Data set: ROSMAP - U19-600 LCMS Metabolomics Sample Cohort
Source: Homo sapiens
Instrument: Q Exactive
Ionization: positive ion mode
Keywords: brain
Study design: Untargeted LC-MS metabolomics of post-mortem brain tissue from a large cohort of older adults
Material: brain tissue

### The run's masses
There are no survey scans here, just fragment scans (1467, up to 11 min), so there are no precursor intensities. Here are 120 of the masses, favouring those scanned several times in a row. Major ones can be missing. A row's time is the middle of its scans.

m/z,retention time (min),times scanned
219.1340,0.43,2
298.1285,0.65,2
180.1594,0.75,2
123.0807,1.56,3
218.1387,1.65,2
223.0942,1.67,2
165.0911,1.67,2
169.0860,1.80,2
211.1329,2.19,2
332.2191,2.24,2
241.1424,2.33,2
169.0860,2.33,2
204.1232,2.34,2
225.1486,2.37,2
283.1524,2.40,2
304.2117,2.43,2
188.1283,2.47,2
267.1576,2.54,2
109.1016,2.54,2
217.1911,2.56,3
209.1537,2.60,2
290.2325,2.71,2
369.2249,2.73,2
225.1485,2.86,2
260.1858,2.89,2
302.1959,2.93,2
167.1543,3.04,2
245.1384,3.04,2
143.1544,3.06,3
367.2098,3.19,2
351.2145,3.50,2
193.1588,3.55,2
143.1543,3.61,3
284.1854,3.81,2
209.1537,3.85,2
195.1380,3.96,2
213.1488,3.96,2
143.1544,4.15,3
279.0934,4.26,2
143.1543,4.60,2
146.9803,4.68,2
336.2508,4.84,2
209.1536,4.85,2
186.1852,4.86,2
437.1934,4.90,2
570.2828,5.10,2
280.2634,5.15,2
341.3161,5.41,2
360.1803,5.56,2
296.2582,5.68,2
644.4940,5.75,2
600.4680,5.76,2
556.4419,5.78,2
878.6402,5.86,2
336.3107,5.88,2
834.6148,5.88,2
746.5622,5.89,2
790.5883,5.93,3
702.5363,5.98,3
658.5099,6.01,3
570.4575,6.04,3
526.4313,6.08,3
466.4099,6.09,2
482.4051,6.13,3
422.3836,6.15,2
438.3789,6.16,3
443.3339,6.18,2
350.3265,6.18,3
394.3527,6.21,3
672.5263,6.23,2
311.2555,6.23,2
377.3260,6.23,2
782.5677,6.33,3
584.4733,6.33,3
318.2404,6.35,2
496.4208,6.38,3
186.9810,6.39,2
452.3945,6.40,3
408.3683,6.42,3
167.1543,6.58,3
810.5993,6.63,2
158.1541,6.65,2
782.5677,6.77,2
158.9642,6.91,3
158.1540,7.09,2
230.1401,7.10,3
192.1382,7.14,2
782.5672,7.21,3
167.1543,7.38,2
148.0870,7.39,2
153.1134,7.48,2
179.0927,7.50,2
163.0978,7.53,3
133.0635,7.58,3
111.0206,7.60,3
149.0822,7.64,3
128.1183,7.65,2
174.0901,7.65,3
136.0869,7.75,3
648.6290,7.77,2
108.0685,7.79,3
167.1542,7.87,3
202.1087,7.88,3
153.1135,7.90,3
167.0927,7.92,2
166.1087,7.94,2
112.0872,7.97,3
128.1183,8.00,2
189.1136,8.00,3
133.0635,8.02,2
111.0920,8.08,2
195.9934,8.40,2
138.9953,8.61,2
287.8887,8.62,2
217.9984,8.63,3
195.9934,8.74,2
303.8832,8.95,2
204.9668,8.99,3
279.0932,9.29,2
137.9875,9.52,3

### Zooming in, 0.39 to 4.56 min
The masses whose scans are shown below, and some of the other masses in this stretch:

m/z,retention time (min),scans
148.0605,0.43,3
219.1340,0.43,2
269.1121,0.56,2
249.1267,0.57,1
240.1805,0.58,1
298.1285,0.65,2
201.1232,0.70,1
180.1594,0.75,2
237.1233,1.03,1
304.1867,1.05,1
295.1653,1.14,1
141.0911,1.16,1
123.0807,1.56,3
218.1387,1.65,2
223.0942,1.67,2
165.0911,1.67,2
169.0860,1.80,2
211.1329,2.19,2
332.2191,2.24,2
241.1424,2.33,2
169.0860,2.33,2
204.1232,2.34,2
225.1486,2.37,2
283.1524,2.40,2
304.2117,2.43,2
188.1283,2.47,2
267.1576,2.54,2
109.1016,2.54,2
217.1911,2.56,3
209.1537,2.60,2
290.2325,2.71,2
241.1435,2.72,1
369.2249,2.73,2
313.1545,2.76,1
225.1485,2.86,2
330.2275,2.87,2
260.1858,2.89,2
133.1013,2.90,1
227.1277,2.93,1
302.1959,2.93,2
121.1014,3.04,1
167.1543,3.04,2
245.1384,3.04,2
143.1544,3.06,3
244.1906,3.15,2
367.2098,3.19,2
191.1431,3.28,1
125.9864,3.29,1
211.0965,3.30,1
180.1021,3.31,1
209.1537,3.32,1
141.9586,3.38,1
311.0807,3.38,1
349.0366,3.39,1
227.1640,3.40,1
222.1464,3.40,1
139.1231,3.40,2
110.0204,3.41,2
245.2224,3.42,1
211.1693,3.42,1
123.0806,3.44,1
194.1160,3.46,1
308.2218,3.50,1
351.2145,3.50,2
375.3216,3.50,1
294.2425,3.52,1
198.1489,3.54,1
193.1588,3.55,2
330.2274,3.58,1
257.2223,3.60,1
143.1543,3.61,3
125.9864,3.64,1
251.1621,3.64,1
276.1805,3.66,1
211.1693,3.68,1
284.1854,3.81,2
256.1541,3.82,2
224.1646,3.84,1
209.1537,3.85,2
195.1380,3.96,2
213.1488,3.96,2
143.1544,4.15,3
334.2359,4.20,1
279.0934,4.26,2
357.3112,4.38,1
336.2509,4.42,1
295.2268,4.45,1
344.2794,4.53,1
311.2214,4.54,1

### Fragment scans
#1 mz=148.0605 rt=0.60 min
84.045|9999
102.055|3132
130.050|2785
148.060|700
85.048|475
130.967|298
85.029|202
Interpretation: Level 2: glutamic acid | C5H9NO4 | [M+H]+ | NC(CCC(=O)O)C(=O)O. Compound class: Organic acids and derivatives / Carboxylic acids and derivatives.
Peak assignments:
  m/z 84.045 C4H6NO+ (loss of CH2O2 + H2O)
  m/z 85.029 C4H5O2+ (loss of CH5NO2)
  m/z 102.055 C4H8NO2+ (loss of CH2O2)
  m/z 130.050 C5H8NO3+ (loss of H2O)
  m/z 148.060 precursor

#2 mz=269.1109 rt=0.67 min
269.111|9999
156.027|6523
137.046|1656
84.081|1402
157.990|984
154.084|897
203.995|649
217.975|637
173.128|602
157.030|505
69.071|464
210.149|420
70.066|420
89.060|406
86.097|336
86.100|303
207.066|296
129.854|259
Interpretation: Ion C10H18N2NaO5+, likely [M+Na]+ of C10H18N2O5; structure open. Likely class: Carboxylic acids and derivatives. Another ion of the same compound would help confirm this.
Peak assignments:
  m/z 69.071 C5H9+
  m/z 70.066 C4H8N+
  m/z 84.081 C5H10N+
  m/z 86.097 C5H12N+
  m/z 89.060 C4H9O2+
  m/z 154.084 C6H13NNaO2+
  m/z 156.027 C4H7NNaO4+
  m/z 173.128 C8H17N2O2+ (loss of C2HNaO3)
  m/z 269.111 precursor

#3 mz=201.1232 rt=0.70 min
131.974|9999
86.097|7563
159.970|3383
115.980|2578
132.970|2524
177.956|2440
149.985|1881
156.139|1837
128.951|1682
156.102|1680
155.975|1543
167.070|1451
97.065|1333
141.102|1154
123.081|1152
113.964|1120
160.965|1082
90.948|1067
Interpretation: Tentative composition C9H17N2O3+. The call may need more than this one scan. Much of the strong signal is not assigned to this ion.

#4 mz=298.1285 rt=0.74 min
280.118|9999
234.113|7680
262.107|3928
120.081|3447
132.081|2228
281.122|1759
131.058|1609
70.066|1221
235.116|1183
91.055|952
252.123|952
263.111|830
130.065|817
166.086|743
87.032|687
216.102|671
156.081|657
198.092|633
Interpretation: Ion C14H20NO6+, likely [M+H]+ of C14H19NO6; structure open. Likely class: Carboxylic acids and derivatives.
Peak assignments:
  m/z 70.066 C4H8N+
  m/z 91.055 C7H7+
  m/z 120.081 C8H10N+
  m/z 130.065 C9H8N+
  m/z 132.081 C9H10N+
  m/z 156.081 C11H10N+
  m/z 166.086 C9H12NO2+
  m/z 198.092 C13H12NO+
  m/z 216.102 C13H14NO2+
  m/z 234.113 C13H16NO3+ (loss of CH2O2 + H2O)
  m/z 252.123 C13H18NO4+ (loss of CH2O2)
  m/z 262.107 C14H16NO4+ (loss of 2 H2O)
  m/z 280.118 C14H18NO5+ (loss of H2O)
Structure candidates for C14H19NO6 [M+H]+, most likely first:
  O=C(O)C(Cc1ccccc1)NCC1(O)OCC(O)C1O: 0.24
  O=C(O)C(Cc1ccccc1)NCC(=O)C(O)C(O)CO: 0.19
  other: 0.57

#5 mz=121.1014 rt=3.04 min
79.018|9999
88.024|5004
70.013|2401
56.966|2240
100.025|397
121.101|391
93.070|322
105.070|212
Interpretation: Tentative composition C9H13+. The call may need more than this one scan. Much of the strong signal is not assigned to this ion.

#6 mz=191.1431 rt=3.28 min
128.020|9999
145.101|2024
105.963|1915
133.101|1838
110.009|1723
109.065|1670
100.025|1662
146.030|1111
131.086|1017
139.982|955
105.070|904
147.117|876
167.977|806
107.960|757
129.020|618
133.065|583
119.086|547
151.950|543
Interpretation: Composition C13H19O+; not identified further. A better scan would help confirm this. Much of the strong signal is not assigned to this ion.

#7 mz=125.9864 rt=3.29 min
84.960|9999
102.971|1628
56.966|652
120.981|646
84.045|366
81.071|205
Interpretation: Likely calcium adduct ion: CaC3H4NO2+.

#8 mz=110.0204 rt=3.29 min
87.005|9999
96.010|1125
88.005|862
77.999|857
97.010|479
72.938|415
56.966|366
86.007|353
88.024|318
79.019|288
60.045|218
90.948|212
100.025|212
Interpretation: Reads as inorganic or metal-containing ion. A better scan would help confirm this.

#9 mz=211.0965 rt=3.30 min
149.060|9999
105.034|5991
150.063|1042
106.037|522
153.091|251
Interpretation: [M+H]+ of C11H14O4, probably 2-(2-Hydroxyethoxy)ethyl benzoate, O=C(OCCOCCO)c1ccccc1. Likely class: Benzene and substituted derivatives.
Peak assignments:
  m/z 105.034 C7H5O+ benzoyl
  m/z 149.060 C9H9O2+ (*CCOC(=O)c1ccccc1)
Structure candidates for C11H14O4 [M+H]+, most likely first:
  2-(2-Hydroxyethoxy)ethyl benzoate, O=C(OCCOCCO)c1ccccc1: 0.76
  other: 0.24

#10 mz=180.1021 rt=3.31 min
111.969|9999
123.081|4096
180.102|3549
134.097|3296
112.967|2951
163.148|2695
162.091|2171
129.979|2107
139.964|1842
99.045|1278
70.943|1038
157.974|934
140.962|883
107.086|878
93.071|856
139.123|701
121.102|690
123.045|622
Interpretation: Tentative composition C10H14NO2+. Much of the strong signal is not assigned to this ion.

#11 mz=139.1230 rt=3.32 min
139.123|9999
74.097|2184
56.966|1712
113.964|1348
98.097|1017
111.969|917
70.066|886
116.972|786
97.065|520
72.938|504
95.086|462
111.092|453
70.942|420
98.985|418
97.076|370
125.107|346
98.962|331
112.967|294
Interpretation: Tentative composition C8H15N2+. The call may need more than this one scan.

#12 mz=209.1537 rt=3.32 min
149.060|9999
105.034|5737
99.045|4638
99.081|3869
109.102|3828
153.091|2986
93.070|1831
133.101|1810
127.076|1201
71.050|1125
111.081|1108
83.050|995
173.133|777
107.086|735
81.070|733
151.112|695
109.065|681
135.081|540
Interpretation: Ion C13H21O2+, likely [M+H]+ of C13H20O2; structure open.
Peak assignments:
  m/z 71.050 C4H7O+
  m/z 81.070 C6H9+
  m/z 83.050 C5H7O+
  m/z 93.070 C7H9+
  m/z 99.045 C5H7O2+
  m/z 99.081 C6H11O+
  m/z 105.034 C7H5O+
  m/z 107.086 C8H11+
  m/z 109.065 C7H9O+
  m/z 109.102 C8H13+
  m/z 111.081 C7H11O+ (loss of C6H10O)
  m/z 127.076 C7H11O2+ (loss of C6H10)
  m/z 133.101 C10H13+ (loss of C3H8O2)
  m/z 135.081 C9H11O+ (loss of C4H10O)
  m/z 151.112 C10H15O+ (loss of C3H6O)
  m/z 153.091 C9H13O2+ (loss of C4H8)
  m/z 173.133 C13H17+ (loss of 2 H2O)

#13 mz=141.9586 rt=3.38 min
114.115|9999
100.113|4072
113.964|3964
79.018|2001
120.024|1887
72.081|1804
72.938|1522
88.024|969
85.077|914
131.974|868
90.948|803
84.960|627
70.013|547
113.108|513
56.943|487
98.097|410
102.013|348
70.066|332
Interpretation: Likely iron adduct ion: FeC3H4NO2+. A better scan would help confirm this.

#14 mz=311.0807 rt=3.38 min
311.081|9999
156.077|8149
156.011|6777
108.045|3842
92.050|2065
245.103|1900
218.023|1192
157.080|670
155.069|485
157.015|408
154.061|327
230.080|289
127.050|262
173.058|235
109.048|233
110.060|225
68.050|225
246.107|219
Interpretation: Putatively Sulfadimethoxine (C12H14N4O4S, [M+H]+): n1c(OC)cc(NS(=O)(=O)c2ccc(N)cc2)nc1OC Alternative with the same formula: Sulfadoxine (COc1ncnc(NS(=O)(=O)c2ccc(N)cc2)c1OC). Belongs to Benzenoids > Benzene and substituted derivatives.
Peak assignments:
  m/z 92.050 C6H6N+
  m/z 108.045 C6H6NO+
  m/z 110.060 C6H8NO+
  m/z 127.050 C5H7N2O2+
  m/z 154.061 C6H8N3O2+
  m/z 156.011 C6H6NO2S+
  m/z 156.077 C6H10N3O2+
  m/z 218.023 C6H8N3O4S+ (loss of C6H7N)
  m/z 245.103 C12H13N4O2+ (loss of H2O2S)
  m/z 311.081 precursor

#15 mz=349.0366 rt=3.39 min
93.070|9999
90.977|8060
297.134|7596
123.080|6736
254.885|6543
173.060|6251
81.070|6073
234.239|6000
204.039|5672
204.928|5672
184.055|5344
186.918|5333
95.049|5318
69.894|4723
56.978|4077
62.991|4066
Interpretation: Elutes with scan 14, and the two masses fit one molecule, C12H14N4O4S, as [M+H]+ there and [M+K]+ here. That would make the ion C12H14KN4O4S+.

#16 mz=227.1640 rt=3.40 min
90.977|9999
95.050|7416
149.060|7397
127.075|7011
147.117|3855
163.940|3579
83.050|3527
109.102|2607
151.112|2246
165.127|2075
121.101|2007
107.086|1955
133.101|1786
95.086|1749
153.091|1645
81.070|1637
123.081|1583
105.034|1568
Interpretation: Ion C13H23O3+, likely [M+H]+ of C13H22O3; structure open.
Peak assignments:
  m/z 81.070 C6H9+
  m/z 83.050 C5H7O+
  m/z 95.050 C6H7O+
  m/z 95.086 C7H11+
  m/z 105.034 C7H5O+
  m/z 107.086 C8H11+
  m/z 109.102 C8H13+
  m/z 121.101 C9H13+
  m/z 123.081 C8H11O+
  m/z 127.075 C7H11O2+
  m/z 133.101 C10H13+
  m/z 147.117 C11H15+
  m/z 151.112 C10H15O+ (loss of C3H8O2)
  m/z 153.091 C9H13O2+ (loss of C4H10O)
  m/z 165.127 C11H17O+ (loss of C2H6O2)

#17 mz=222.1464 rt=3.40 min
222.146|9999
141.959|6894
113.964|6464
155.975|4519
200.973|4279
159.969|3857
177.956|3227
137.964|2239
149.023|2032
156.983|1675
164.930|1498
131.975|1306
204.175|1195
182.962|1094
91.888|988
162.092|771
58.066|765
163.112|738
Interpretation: Composition C11H21NNaO2+; not identified further. Another ion of the same compound would help confirm this. Much of the strong signal is not assigned to this ion.

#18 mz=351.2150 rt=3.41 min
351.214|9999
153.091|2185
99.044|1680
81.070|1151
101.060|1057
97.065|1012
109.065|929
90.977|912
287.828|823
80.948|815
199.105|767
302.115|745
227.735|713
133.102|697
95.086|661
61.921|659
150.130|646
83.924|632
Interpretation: Tentative composition C18H32NaO5+. Another ion of the same compound would help confirm this.
Peak assignments:
  m/z 81.070 C6H9+
  m/z 95.086 C7H11+
  m/z 97.065 C6H9O+
  m/z 99.044 C5H7O2+
  m/z 101.060 C5H9O2+
  m/z 109.065 C7H9O+
  m/z 133.102 C10H13+
  m/z 153.091 C9H13O2+
  m/z 351.214 precursor

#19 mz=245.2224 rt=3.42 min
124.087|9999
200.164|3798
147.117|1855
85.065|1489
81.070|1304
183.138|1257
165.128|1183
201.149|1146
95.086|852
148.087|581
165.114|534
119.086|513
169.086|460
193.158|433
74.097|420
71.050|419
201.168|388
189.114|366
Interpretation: Losses from the precursor: C2H7N to 200.164. Fragments with one fitting formula: 85.065 C5H9O+.

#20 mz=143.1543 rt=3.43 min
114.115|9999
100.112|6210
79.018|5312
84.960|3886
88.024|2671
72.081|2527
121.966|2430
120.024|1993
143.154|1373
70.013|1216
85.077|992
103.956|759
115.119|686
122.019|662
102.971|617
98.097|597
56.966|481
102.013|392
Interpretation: Ion C8H19N2+, likely [M+H]+ of C8H18N2; structure open.
Peak assignments:
  m/z 72.081 C4H10N+ (loss of C4H9N)
  m/z 85.077 C4H9N2+ (loss of C4H10)
  m/z 98.097 C6H12N+ (loss of C2H7N)
  m/z 100.112 C6H14N+ (loss of C2H5N)
  m/z 143.154 precursor

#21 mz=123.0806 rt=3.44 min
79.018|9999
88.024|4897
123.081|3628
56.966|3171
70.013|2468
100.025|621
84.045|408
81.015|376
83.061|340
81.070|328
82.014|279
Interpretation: Ion C8H11O+, likely [M+H]+ of C8H10O; structure open.

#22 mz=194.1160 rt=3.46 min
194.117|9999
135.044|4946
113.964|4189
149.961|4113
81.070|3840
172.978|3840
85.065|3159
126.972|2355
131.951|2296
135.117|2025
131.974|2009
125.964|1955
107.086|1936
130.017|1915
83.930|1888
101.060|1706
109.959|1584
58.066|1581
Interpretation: Reads as inorganic or metal-containing ion. A better scan would help confirm this.

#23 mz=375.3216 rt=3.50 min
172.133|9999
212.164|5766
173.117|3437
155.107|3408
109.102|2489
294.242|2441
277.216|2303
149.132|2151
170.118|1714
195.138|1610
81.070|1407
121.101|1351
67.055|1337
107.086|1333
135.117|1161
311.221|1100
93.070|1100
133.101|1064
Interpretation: Fragments with one fitting formula: 173.117 C9H17O3+, 172.133 C9H18NO2+, 170.118 C9H16NO2+, 155.107 C9H15O2+, 149.132 C11H17+, 135.117 C10H15+, 133.101 C10H13+, 121.101 C9H13+, 109.102 C8H13+, 107.086 C8H11+, 93.070 C7H9+, 81.070 C6H9+. Formula candidates: C20H43N2O4+, score 0.47.

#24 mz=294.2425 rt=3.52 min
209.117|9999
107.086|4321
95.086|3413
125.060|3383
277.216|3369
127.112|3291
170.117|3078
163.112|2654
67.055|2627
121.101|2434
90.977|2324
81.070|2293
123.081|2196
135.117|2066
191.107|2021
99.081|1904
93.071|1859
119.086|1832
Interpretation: Composition C18H32NO2+; not identified further.
Peak assignments:
  m/z 67.055 C5H7+
  m/z 81.070 C6H9+
  m/z 93.071 C7H9+
  m/z 95.086 C7H11+
  m/z 99.081 C6H11O+
  m/z 107.086 C8H11+
  m/z 119.086 C9H11+
  m/z 121.101 C9H13+
  m/z 123.081 C8H11O+
  m/z 125.060 C7H9O2+
  m/z 127.112 C8H15O+
  m/z 135.117 C10H15+
  m/z 163.112 C11H15O+
  m/z 170.117 C9H16NO2+
  m/z 277.216 C18H29O2+ (loss of NH3)

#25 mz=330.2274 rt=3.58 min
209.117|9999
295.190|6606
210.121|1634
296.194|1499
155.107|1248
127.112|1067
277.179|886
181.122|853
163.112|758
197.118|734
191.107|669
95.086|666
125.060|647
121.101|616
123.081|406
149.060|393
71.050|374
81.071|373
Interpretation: Ion C17H32NO5+, likely [M+NH4]+ of C17H28O5; structure open. Much of the strong signal is not assigned to this ion.

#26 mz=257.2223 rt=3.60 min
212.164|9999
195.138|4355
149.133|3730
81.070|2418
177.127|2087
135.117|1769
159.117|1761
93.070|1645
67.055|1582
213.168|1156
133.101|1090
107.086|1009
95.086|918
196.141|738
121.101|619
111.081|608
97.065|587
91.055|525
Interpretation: Tentative composition C14H29N2O2+. Another ion of the same compound would help confirm this.
Peak assignments:
  m/z 67.055 C5H7+
  m/z 81.070 C6H9+
  m/z 91.055 C7H7+
  m/z 93.070 C7H9+
  m/z 95.086 C7H11+
  m/z 97.065 C6H9O+
  m/z 107.086 C8H11+
  m/z 111.081 C7H11O+
  m/z 121.101 C9H13+
  m/z 133.101 C10H13+
  m/z 135.117 C10H15+
  m/z 149.133 C11H17+
  m/z 212.164 C12H22NO2+ (loss of C2H7N)

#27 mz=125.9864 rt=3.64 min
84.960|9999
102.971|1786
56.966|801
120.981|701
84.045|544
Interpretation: Likely calcium adduct ion: CaC3H4NO2+.

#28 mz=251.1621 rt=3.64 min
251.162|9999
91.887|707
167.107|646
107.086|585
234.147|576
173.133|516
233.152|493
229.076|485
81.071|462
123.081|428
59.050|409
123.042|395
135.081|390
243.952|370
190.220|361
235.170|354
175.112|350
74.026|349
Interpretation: Tentative composition C13H24NaO3+. A better scan would help confirm this.
Peak assignments:
  m/z 59.050 C3H7O+
  m/z 81.071 C6H9+
  m/z 107.086 C8H11+
  m/z 123.042 C5H8NaO2+
  m/z 123.081 C8H11O+
  m/z 135.081 C9H11O+
  m/z 167.107 C10H15O2+
  m/z 173.133 C13H17+
  m/z 233.152 C13H22NaO2+ (loss of H2O)
  m/z 251.162 precursor

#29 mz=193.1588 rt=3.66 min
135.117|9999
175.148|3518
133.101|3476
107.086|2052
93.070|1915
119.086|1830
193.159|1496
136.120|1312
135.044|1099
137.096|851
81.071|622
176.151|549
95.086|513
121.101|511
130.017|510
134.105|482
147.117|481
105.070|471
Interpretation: Ion C13H21O+, likely [M+H]+ of C13H20O; structure open.
Peak assignments:
  m/z 81.071 C6H9+
  m/z 93.070 C7H9+
  m/z 95.086 C7H11+ (loss of C6H10O)
  m/z 105.070 C8H9+ (loss of C5H12O)
  m/z 107.086 C8H11+ (loss of C5H10O)
  m/z 119.086 C9H11+ (loss of C4H10O)
  m/z 121.101 C9H13+ (loss of C4H8O)
  m/z 133.101 C10H13+ (loss of C3H8O)
  m/z 135.117 C10H15+ (loss of C3H6O)
  m/z 137.096 C9H13O+ (loss of C4H8)
  m/z 147.117 C11H15+ (loss of C2H6O)
  m/z 175.148 C13H19+ (loss of H2O)
  m/z 193.159 precursor
Structure candidates for C13H20O [M+H]+, most likely first:
  Ionone, CC(=O)C=CC1C(C)=CCCC1(C)C: 0.10
  1-(3-methyl-6-prop-1-en-2-ylcyclohex-2-en-1-yl)propan-2-one, C=C(C)C1CCC(C)=CC1CC(C)=O: 0.05
  pseudoionone, CC(=O)C=CC=C(C)CCC=C(C)C: 0.04
  other: 0.81

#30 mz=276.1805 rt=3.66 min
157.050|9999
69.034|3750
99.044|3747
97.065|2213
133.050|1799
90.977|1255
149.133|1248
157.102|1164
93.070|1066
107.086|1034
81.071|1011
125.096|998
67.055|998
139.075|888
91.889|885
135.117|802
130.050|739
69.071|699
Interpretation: Ion C13H26NO5+, likely [M+NH4]+ of C13H22O5; structure open. A better scan would help confirm this.
Peak assignments:
  m/z 67.055 C5H7+
  m/z 69.034 C4H5O+
  m/z 69.071 C5H9+
  m/z 81.071 C6H9+
  m/z 93.070 C7H9+
  m/z 97.065 C6H9O+
  m/z 99.044 C5H7O2+
  m/z 107.086 C8H11+
  m/z 125.096 C8H13O+
  m/z 133.050 C5H9O4+
  m/z 135.117 C10H15+
  m/z 139.075 C8H11O2+
  m/z 149.133 C11H17+
  m/z 157.102 C12H13+

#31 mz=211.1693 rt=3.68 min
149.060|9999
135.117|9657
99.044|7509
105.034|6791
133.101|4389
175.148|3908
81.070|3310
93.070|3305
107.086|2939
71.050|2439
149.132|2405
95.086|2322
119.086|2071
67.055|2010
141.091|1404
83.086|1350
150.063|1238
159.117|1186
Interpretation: Ion C13H23O2+, likely [M+H]+ of C13H22O2; structure open.
Peak assignments:
  m/z 67.055 C5H7+
  m/z 71.050 C4H7O+
  m/z 81.070 C6H9+
  m/z 83.086 C6H11+
  m/z 93.070 C7H9+
  m/z 95.086 C7H11+
  m/z 99.044 C5H7O2+
  m/z 107.086 C8H11+
  m/z 133.101 C10H13+
  m/z 135.117 C10H15+ (loss of C3H8O2)
  m/z 141.091 C8H13O2+ (loss of C5H10)
  m/z 149.132 C11H17+ (loss of C2H6O2)
  m/z 159.117 C12H15+
  m/z 175.148 C13H19+ (loss of 2 H2O)

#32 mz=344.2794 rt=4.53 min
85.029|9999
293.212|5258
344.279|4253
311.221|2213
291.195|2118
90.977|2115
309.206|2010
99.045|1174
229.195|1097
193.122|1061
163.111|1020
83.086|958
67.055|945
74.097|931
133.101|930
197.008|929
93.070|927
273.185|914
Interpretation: Tentative composition C19H38NO4+.

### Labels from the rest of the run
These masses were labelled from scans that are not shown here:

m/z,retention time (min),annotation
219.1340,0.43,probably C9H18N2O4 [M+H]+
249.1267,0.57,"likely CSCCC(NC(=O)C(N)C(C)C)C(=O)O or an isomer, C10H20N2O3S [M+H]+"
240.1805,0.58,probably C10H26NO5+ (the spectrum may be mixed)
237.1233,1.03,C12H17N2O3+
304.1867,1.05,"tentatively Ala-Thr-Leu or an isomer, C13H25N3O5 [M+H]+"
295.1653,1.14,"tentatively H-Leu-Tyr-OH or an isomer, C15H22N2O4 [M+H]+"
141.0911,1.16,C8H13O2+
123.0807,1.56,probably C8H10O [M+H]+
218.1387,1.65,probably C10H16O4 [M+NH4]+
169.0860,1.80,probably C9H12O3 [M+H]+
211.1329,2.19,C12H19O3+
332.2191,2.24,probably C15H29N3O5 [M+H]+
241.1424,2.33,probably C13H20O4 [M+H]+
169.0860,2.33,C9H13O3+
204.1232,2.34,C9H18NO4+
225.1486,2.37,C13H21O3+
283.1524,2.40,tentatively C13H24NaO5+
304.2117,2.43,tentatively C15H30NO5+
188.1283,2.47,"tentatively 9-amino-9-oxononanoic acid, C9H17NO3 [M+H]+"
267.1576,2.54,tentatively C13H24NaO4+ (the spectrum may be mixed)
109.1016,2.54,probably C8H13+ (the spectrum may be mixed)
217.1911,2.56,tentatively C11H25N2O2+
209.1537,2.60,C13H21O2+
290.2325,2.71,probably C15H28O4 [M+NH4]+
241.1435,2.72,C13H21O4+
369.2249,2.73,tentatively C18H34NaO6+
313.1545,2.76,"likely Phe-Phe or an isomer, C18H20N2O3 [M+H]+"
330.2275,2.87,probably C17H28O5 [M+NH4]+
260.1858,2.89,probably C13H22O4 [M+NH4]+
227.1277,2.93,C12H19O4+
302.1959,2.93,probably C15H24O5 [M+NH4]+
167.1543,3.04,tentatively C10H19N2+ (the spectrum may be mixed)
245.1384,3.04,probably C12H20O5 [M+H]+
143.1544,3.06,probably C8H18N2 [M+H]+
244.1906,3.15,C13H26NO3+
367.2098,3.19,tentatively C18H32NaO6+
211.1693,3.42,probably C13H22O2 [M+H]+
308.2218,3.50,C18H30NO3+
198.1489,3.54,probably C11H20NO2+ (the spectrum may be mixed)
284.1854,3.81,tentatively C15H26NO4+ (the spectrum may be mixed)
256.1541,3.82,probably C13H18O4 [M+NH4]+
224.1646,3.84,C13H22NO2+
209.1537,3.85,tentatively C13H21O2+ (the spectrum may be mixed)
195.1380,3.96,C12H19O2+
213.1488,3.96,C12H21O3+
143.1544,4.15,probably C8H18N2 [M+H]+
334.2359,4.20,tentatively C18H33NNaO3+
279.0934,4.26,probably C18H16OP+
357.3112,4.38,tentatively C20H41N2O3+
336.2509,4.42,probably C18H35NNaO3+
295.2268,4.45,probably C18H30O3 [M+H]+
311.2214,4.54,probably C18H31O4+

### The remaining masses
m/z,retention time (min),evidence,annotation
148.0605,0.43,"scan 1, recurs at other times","putatively glutamic acid, C5H9NO4 [M+H]+ (perhaps background, or a peak's tail)"
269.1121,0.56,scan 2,probably C10H18N2O5 [M+Na]+
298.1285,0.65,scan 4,probably C14H19NO6 [M+H]+
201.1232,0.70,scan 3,tentatively C9H17N2O3+ (the spectrum may be mixed)
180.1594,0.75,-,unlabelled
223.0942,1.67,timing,probably [M+Na]+ of the molecule that gives 218.1387 (C10H16O4)
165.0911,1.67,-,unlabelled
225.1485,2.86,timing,probably [M+H-H2O]+ of the molecule that gives 260.1858 (C13H22O4)
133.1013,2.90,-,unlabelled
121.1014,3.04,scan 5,tentatively C9H13+ (the spectrum may be mixed)
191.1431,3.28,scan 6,probably C13H19O+ (the spectrum may be mixed)
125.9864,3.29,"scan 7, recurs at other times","probably a calcium adduct ion (perhaps background, or a peak's tail)"
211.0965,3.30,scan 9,"likely 2-(2-Hydroxyethoxy)ethyl benzoate, C11H14O4 [M+H]+, usually a lab contaminant"
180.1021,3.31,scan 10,tentatively C10H14NO2+ (the spectrum may be mixed)
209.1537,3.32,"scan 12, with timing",probably [M+H-H2O]+ of the molecule that gives 227.1640 (C13H22O3)
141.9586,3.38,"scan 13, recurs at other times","probably an iron adduct ion (perhaps background, or a peak's tail)"
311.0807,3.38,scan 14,"putatively Sulfadimethoxine or an isomer, C12H14N4O4S [M+H]+, often an added standard"
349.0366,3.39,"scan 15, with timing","probably [M+K]+ of the molecule that gives 311.0807 (putatively Sulfadimethoxine or an isomer), often an added standard"
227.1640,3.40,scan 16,probably C13H22O3 [M+H]+
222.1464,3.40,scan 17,probably C11H21NNaO2+ (the spectrum may be mixed)
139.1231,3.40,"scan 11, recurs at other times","tentatively C8H15N2+ (perhaps background, or a peak's tail)"
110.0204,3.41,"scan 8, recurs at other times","probably an inorganic or metal-containing ion (perhaps background, or a peak's tail)"
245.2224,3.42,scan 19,unlabelled
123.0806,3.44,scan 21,probably C8H10O [M+H]+
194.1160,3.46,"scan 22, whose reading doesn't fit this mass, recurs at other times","unlabelled (perhaps background, or a peak's tail)"
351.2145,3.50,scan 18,tentatively C18H32NaO5+
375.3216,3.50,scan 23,unlabelled
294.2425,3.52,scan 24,C18H32NO2+
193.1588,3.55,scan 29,probably C13H20O [M+H]+
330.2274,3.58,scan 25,probably C17H28O5 [M+NH4]+ (the spectrum may be mixed)
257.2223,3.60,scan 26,tentatively C14H29N2O2+
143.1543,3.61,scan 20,probably C8H18N2 [M+H]+
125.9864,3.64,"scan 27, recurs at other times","probably a calcium adduct ion (perhaps background, or a peak's tail)"
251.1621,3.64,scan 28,tentatively C13H24NaO3+
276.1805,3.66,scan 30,probably C13H22O5 [M+NH4]+
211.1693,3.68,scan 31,probably C13H22O2 [M+H]+
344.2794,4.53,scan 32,tentatively C19H38NO4+

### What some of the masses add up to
- At 1.65 min, 2 masses probably come from one molecule, C10H16O4: 218.1387 [M+NH4]+ and 223.0942 [M+Na]+.
- At 2.89 min, 2 masses probably come from one molecule, C13H22O4: 260.1858 [M+NH4]+ and 225.1485 [M+H-H2O]+.
- At 3.38 min, 2 masses probably come from one molecule, putatively Sulfadimethoxine or an isomer (C12H14N4O4S), often an added standard: 311.0807 [M+H]+ and 349.0366 [M+K]+.
- At 3.40 min, 2 masses probably come from one molecule, C13H22O3: 227.1640 [M+H]+ and 209.1537 [M+H-H2O]+.